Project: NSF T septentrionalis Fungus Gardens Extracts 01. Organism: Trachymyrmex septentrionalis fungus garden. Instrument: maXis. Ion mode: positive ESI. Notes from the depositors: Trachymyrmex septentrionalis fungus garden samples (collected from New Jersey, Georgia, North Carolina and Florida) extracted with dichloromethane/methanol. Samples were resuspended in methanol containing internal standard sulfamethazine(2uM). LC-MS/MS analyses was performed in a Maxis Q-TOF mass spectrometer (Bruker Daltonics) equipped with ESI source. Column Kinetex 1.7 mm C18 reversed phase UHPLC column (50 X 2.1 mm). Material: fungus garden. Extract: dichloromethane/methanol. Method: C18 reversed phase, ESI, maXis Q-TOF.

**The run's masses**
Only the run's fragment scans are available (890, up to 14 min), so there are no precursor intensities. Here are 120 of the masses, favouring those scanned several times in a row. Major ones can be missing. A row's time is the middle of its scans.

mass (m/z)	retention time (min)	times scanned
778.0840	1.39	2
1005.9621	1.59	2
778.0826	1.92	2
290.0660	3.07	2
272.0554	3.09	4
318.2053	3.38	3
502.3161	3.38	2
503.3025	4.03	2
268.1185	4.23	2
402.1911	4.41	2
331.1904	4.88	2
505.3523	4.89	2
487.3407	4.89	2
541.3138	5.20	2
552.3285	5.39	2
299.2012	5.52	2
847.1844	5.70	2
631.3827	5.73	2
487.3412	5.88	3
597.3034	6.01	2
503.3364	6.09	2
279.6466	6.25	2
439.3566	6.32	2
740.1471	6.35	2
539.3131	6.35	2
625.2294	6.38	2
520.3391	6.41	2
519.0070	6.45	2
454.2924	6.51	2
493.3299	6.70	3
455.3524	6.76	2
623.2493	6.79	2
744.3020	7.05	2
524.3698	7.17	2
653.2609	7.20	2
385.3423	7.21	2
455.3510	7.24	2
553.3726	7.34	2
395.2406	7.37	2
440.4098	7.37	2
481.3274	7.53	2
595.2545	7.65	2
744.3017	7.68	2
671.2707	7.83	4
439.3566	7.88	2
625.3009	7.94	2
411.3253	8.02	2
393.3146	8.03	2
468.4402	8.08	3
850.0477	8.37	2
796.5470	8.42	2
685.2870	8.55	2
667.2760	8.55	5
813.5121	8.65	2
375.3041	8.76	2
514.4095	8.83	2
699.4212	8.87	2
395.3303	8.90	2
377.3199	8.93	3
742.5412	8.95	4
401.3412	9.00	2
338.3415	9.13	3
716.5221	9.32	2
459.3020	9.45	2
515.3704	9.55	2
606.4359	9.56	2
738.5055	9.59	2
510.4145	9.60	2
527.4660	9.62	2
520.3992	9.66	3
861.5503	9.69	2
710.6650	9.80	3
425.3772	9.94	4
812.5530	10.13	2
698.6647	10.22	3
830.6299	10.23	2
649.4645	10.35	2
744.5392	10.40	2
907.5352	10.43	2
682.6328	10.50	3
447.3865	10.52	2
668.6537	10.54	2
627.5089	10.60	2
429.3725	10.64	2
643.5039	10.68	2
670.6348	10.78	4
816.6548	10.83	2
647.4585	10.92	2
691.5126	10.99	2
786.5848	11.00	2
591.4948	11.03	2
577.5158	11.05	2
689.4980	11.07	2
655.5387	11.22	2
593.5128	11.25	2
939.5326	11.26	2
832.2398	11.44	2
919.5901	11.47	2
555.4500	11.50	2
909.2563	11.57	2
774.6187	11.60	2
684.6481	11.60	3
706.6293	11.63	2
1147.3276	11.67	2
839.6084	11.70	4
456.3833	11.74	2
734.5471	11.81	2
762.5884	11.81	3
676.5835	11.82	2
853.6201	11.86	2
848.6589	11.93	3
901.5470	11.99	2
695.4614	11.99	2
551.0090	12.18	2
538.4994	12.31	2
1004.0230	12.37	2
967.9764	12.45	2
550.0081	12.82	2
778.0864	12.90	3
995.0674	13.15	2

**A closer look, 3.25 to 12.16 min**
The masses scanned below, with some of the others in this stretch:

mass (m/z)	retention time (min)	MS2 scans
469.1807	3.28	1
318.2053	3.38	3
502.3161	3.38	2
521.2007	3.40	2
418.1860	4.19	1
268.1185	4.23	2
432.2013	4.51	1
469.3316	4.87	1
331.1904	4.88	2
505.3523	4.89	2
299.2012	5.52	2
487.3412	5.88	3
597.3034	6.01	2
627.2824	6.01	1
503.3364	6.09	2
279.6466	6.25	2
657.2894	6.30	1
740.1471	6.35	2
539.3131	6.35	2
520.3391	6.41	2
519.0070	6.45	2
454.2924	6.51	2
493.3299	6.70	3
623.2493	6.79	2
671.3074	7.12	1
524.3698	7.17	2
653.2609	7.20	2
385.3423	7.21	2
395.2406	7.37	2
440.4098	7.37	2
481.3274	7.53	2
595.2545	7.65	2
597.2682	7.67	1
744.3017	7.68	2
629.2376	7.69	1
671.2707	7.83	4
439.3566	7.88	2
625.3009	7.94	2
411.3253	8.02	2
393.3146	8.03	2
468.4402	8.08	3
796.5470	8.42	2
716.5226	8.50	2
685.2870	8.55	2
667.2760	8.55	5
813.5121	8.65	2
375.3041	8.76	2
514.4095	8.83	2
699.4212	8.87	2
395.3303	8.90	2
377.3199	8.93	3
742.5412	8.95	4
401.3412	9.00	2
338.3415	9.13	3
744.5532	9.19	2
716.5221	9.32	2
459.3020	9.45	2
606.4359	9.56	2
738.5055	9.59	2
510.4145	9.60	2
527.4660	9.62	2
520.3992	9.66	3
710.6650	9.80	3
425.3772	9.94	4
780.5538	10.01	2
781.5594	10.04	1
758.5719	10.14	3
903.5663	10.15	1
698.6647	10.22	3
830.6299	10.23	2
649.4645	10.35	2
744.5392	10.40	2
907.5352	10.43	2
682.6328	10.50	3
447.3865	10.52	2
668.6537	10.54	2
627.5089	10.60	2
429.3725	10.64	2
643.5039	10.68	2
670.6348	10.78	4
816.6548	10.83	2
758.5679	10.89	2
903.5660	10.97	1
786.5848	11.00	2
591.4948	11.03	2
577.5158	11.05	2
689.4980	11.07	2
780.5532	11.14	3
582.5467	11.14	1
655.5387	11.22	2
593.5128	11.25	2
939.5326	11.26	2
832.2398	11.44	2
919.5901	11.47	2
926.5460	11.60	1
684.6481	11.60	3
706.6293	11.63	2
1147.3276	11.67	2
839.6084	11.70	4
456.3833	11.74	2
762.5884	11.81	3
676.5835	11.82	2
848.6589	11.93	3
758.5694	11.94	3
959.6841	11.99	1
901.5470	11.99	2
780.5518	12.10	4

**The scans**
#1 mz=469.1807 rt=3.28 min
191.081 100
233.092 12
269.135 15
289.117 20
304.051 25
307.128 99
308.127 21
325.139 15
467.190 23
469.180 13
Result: Mass differences fit C6H10O5 to 307.128, C6H12O6 to 289.117. No confident formula. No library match.

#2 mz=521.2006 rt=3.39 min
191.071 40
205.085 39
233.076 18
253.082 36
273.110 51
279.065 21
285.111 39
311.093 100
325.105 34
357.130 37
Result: Formula candidates: C20H34N4O10P+, score 0.11. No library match.

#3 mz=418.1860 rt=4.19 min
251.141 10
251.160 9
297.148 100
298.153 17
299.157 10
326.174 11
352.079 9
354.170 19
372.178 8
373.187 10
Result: Tentative composition C22H28NO7+.
Assigned peaks: m/z 297.148 C19H21O3+; m/z 326.174 C20H24NO3+ (loss of C2H4O4); m/z 354.170 C21H24NO4+ (loss of CH2O2 + H2O); m/z 373.187 C21H27NO5+•

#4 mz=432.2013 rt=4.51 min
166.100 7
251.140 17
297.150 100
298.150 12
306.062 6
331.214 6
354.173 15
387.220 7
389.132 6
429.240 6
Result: Tentative composition C23H30NO7+.
Assigned peaks: m/z 297.150 C22H19N+•; m/z 306.062 C14H12NO7+

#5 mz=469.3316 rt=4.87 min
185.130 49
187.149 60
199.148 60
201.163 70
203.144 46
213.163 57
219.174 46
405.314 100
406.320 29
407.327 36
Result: Composition C30H45O4+; not identified further. A better scan would help confirm this.
Assigned peaks: m/z 187.149 C14H19+; m/z 199.148 C15H19+; m/z 201.163 C15H21+; m/z 213.163 C16H21+; m/z 219.174 C15H23O+; m/z 405.314 C29H41O+ (loss of CH2O2 + H2O)

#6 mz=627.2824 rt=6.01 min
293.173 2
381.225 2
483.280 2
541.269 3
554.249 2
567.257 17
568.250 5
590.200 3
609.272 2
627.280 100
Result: Tentative composition C35H39N4O7+. A better scan would help confirm this.

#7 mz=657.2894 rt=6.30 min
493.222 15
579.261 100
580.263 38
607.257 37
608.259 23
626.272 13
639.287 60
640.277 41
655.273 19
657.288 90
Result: Tentative composition C35H45O12+.

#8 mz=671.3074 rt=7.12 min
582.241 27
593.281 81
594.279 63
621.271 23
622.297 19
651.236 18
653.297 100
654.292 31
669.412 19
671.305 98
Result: Tentative composition C37H43N4O8+.

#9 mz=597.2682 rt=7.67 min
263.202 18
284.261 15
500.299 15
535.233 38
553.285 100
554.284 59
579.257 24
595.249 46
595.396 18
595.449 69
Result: Tentative composition C34H37N4O6+. A better scan would help confirm this.

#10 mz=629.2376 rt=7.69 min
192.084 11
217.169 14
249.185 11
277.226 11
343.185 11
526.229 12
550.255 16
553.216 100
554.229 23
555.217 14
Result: Tentative composition C35H34N4NaO6+. A better scan would help confirm this.

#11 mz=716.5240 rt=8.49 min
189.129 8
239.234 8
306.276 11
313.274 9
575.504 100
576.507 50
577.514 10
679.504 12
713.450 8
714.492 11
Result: phosphatidylethanolamine; PE 34:2; C39H74NO8P; [M+H]+.
Assigned peaks: m/z 313.274 C19H37O3+; m/z 575.504 C37H67O4+

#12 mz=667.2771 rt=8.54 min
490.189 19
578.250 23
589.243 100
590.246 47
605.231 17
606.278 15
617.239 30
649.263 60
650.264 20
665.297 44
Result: Tentative composition C37H39N4O8+.
Assigned peaks: m/z 490.189 C34H24N3O+; m/z 578.250 C31H36N3O8+ (loss of C6H3N); m/z 589.243 C35H33N4O5+ (loss of C2H6O3); m/z 617.239 C36H33N4O6+; m/z 649.263 C37H37N4O7+ (loss of H2O)

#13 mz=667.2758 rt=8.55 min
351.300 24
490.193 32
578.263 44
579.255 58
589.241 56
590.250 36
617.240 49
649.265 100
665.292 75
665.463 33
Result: Tentative composition C37H39N4O8+.

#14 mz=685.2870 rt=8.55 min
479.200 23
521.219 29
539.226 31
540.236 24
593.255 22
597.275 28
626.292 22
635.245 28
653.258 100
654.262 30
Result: Tentative composition C37H41N4O9+. This ion alone may not settle the call.

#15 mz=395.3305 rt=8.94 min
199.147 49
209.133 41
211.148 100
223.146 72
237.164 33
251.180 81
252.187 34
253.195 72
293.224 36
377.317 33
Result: Composition C28H43O+; not identified further.
Candidates for C28H42O [M+H]+, with the chance of each: CC(C)C(C)C=CC(C)C1CC=C2C3=C(CCC21C)C1(C)CCC(O)CC1=CC3 0.11; something else 0.89
Assigned peaks: m/z 199.147 C15H19+; m/z 209.133 C16H17+; m/z 211.148 C16H19+; m/z 237.164 C18H21+; m/z 251.180 C19H23+; m/z 252.187 C19H24+•; m/z 253.195 C19H25+

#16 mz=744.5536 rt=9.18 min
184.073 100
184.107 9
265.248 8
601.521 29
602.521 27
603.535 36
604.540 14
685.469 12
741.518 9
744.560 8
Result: Composition C41H79NO8P+; not identified further. Likely class: Glycerophospholipids.
Assigned peaks: m/z 184.073 C5H15NO4P+; m/z 603.535 C39H71O4+; m/z 744.560 precursor

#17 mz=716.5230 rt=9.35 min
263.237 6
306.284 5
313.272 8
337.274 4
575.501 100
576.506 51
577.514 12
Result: [M+H]+ of PE 34:2, C39H74NO8P (rule-based lipid annotation). Sum composition; the individual chains are not resolved.
Assigned peaks: m/z 263.237 C18H31O+; m/z 313.272 C19H37O3+; m/z 337.274 C21H37O3+; m/z 575.501 C37H67O4+

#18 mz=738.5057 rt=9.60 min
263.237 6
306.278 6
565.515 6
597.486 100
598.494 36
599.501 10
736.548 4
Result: phosphatidylethanolamine; PE 36:5; C41H72NO8P; [M+H]+.
Assigned peaks: m/z 263.237 C18H31O+; m/z 306.278 C20H36NO+; m/z 598.494 C35H69NO4P+; m/z 599.501 C39H67O4+

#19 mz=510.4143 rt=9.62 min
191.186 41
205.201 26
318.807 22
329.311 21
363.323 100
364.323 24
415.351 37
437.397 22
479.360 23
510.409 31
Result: Tentative composition C30H56NO5+. This ion alone may not settle the call.

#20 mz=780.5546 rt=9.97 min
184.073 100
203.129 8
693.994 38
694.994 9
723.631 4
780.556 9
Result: [M+H]+ of PC 36:5, C44H78NO8P (rule-based lipid annotation).
Assigned peaks: m/z 184.073 C5H15NO4P+; m/z 780.556 precursor

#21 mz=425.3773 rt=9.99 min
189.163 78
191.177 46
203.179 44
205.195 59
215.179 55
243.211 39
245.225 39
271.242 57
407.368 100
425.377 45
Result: Composition C30H49O+; not identified further.
Assigned peaks: m/z 189.163 C14H21+; m/z 203.179 C15H23+; m/z 205.195 C15H25+; m/z 215.179 C16H23+; m/z 243.211 C18H27+; m/z 245.225 C18H29+; m/z 271.242 C20H31+; m/z 407.368 C30H47+ (loss of H2O); m/z 425.377 precursor

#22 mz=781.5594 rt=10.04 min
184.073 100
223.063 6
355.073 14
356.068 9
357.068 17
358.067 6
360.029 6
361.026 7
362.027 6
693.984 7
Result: Tentative composition C44H79NO8P+. The selected precursor is its M+1 isotope peak.

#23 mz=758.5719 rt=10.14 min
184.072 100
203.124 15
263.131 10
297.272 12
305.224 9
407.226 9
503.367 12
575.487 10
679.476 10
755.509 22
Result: phosphatidylcholine; PC 34:2; C42H80NO8P; [M+H]+.
Assigned peaks: m/z 184.072 C5H15NO4P+; m/z 305.224 C16H34O3P+

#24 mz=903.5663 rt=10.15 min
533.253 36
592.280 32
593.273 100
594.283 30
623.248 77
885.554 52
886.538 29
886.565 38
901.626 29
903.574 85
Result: Mass differences fit NH3 to 886.538, H2O to 885.554. No confident formula. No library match.

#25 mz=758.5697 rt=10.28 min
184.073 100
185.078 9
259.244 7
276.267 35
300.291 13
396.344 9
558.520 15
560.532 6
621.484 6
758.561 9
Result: Lipid: PC 34:2 (C42H80NO8P, [M+H]+).
Assigned peaks: m/z 184.073 C5H15NO4P+; m/z 276.267 C19H34N+; m/z 758.561 precursor

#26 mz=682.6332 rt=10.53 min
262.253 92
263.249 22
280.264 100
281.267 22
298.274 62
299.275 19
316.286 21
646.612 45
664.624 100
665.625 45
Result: Likely formula C42H83NO5 ([M+H]+, ion C42H84NO5+). Likely class: Sphingolipids.
Assigned peaks: m/z 262.253 C18H32N+; m/z 280.264 C18H34NO+; m/z 298.274 C18H36NO2+; m/z 316.286 C18H38NO3+; m/z 646.612 C42H80NO3+ (loss of 2 H2O); m/z 664.624 C42H82NO4+ (loss of H2O)

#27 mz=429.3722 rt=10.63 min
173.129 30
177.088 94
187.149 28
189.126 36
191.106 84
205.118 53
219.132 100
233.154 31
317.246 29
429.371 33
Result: Tentative composition C29H49O2+. Some main peaks are unassigned, so the spectrum may be mixed.

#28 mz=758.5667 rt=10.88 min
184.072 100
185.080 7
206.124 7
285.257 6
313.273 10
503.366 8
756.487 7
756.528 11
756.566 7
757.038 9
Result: Level 3: PC 34:2 | C42H80NO8P | [M+H]+. Sum composition; the individual chains are not resolved.
Assigned peaks: m/z 185.080 C9H13O4+; m/z 285.257 C21H33+; m/z 313.273 C19H37O3+

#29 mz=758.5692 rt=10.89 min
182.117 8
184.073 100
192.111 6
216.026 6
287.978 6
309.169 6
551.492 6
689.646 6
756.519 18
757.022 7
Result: [M+H]+ of PC 34:2, C42H80NO8P (rule-based lipid annotation). Only the total of carbons and double bonds is known.
Assigned peaks: m/z 182.117 C10H16NO2+; m/z 184.073 C5H15NO4P+; m/z 216.026 C4H11NO7P+; m/z 309.169 C17H25O5+

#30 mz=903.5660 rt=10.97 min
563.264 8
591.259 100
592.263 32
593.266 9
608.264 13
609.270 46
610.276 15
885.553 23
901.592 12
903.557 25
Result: Tentative composition C55H75N4O7+. A better scan would help confirm this.
Assigned peaks: m/z 563.264 C34H35N4O4+; m/z 591.259 C35H35N4O5+; m/z 608.264 C37H38NO7+; m/z 609.270 C35H37N4O6+; m/z 885.553 C55H73N4O6+ (loss of H2O); m/z 903.557 precursor

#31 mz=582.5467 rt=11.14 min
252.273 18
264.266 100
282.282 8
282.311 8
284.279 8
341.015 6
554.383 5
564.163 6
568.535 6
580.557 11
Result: Tentative composition C36H72NO4+.

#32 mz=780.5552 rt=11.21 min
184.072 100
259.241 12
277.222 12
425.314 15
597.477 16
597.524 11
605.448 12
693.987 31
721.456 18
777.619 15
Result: Fragments are those of a phosphatidylcholine. Mass fits PC 36:5, C44H78NO8P, as [M+H]+.
Assigned peaks: m/z 259.241 C19H31+; m/z 425.314 C24H43NO5+•; m/z 597.524 C40H69O3+

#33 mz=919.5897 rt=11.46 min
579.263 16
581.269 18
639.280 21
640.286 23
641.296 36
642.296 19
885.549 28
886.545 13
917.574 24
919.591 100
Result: No confident formula. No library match.

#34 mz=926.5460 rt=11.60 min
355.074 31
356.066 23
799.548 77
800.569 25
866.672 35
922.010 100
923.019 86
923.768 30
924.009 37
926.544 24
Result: Tentative composition C55H74N4NaO7+. The selected precursor is its M+1 isotope peak.

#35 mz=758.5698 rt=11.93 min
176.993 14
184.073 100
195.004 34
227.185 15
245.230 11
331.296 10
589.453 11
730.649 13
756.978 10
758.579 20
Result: [M+H]+ of PC 34:2, C42H80NO8P (rule-based lipid annotation).
Assigned peaks: m/z 184.073 C5H15NO4P+

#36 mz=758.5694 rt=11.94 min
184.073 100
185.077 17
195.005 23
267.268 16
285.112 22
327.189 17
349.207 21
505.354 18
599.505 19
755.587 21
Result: Level 3: PC 34:2 | C42H80NO8P | [M+H]+. Only the total of carbons and double bonds is known.
Assigned peaks: m/z 184.073 C5H15NO4P+; m/z 195.005 C5H8O6P+; m/z 267.268 C18H35O+; m/z 285.112 C17H17O4+; m/z 599.505 C39H67O4+

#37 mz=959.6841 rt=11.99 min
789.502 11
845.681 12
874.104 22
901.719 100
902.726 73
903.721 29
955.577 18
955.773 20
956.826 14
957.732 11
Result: Tentative composition C48H100N2O14P+. This ion alone may not settle the call. Some main peaks are unassigned, so the spectrum may be mixed.

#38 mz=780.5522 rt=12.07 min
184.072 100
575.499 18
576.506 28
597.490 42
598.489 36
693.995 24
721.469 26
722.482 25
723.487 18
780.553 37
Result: Composition C42H80NNaO8P+; not identified further. Likely class: Glycerophospholipids. This ion alone may not settle the call.
Assigned peaks: m/z 575.499 C35H68NaO4+; m/z 597.490 C39H65O4+; m/z 722.482 C39H72NaO8P+•; m/z 780.553 precursor

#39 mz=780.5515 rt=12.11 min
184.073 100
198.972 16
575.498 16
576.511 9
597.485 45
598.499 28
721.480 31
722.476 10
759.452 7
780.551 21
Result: Composition C42H80NNaO8P+; not identified further. Likely class: Glycerophospholipids. This ion alone may not settle the call.
Assigned peaks: m/z 575.498 C35H68NaO4+; m/z 721.480 C39H71NaO8P+ (loss of C3H9N); m/z 780.551 precursor

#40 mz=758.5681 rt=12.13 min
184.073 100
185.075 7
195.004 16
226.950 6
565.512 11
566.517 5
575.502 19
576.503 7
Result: phosphatidylcholine; PC 34:2; C42H80NO8P; [M+H]+.
Assigned peaks: m/z 184.073 C5H15NO4P+; m/z 575.502 C37H67O4+

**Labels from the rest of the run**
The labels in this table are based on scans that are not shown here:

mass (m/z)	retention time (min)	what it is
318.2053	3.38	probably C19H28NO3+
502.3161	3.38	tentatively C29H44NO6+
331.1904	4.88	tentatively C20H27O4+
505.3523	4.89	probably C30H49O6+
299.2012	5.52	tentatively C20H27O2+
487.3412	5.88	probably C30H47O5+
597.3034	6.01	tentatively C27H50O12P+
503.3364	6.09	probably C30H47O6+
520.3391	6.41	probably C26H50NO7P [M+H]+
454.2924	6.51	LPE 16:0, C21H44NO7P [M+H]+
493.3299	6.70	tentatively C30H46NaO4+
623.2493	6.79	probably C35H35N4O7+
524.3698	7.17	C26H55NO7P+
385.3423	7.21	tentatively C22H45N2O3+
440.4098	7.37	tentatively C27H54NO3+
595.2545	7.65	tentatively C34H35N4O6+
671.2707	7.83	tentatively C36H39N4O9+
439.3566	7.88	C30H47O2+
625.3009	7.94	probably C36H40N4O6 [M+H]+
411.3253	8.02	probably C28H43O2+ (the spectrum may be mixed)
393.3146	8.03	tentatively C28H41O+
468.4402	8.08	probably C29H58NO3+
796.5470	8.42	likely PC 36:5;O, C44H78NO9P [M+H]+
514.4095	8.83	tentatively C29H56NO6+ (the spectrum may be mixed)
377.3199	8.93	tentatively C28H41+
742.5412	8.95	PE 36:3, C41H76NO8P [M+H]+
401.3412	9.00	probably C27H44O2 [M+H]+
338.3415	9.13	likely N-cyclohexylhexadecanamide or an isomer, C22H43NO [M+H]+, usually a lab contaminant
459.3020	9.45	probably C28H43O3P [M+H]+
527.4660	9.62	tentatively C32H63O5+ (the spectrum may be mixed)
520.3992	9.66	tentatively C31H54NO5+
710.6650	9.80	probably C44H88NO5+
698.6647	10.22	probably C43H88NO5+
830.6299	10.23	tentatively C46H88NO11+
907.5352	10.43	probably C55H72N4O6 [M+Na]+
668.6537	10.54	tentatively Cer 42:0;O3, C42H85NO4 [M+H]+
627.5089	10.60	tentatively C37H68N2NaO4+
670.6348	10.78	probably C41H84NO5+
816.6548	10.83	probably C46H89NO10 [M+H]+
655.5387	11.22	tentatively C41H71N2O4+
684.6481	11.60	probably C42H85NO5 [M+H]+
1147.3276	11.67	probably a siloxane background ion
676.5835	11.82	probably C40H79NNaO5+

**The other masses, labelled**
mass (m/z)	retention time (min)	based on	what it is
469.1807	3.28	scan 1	unassigned
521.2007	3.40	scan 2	unassigned
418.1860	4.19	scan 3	tentatively C22H28NO7+
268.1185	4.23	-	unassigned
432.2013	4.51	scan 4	tentatively C23H30NO7+
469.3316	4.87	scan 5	probably C30H45O4+
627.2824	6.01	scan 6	tentatively C35H39N4O7+
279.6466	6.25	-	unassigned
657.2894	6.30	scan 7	tentatively C35H45O12+
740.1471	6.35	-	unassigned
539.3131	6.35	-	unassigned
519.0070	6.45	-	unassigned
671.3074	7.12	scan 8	tentatively C37H43N4O8+
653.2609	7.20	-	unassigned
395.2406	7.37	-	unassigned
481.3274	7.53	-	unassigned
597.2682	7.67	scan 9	tentatively C34H37N4O6+
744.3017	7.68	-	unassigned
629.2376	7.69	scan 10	tentatively C35H34N4NaO6+
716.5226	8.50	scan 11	PE 34:2, C39H74NO8P [M+H]+
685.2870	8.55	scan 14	tentatively C37H41N4O9+
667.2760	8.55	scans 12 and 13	tentatively C37H39N4O8+
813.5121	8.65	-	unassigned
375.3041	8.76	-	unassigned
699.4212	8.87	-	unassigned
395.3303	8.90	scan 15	C28H43O+
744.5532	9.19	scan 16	C41H79NO8P+
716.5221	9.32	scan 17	PE 34:2, C39H74NO8P [M+H]+
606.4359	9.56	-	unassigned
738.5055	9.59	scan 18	PE 36:5, C41H72NO8P [M+H]+
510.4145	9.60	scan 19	tentatively C30H56NO5+
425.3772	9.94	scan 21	C30H49O+
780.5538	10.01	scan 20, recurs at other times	PC 36:5, C44H78NO8P [M+H]+ (perhaps background, or a peak's tail)
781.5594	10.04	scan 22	perhaps an isotope peak of C44H79NO8P+
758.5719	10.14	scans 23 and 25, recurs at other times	PC 34:2, C42H80NO8P [M+H]+ (perhaps background, or a peak's tail)
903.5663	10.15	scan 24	unassigned
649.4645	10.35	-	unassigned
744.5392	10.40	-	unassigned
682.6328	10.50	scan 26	probably C42H83NO5 [M+H]+
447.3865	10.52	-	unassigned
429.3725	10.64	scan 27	tentatively C29H49O2+ (the spectrum may be mixed)
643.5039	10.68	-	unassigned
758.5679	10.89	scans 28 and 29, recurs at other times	PC 34:2, C42H80NO8P [M+H]+ (perhaps background, or a peak's tail)
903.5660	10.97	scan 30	tentatively C55H75N4O7+
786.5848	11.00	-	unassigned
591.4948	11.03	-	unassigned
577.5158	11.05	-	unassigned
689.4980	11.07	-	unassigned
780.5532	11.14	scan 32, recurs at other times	PC 36:5, C44H78NO8P [M+H]+ (perhaps background, or a peak's tail)
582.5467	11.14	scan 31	tentatively C36H72NO4+
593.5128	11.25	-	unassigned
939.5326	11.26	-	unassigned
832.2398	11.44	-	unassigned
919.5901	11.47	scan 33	unassigned
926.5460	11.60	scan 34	perhaps an isotope peak of C55H74N4NaO7+
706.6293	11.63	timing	probably [M+Na]+ of the molecule that gives 684.6481 (C42H85NO5)
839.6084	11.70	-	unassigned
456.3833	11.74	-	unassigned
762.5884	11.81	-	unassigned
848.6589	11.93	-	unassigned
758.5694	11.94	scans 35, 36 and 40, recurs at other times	PC 34:2, C42H80NO8P [M+H]+ (perhaps background, or a peak's tail)
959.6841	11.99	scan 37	tentatively C48H100N2O14P+ (the spectrum may be mixed)
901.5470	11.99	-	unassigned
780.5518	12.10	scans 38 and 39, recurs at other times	probably C42H80NNaO8P+ (perhaps background, or a peak's tail)

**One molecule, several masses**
- At 11.60 min, 2 masses probably come from one molecule, C42H85NO5: 684.6481 [M+H]+ and 706.6293 [M+Na]+.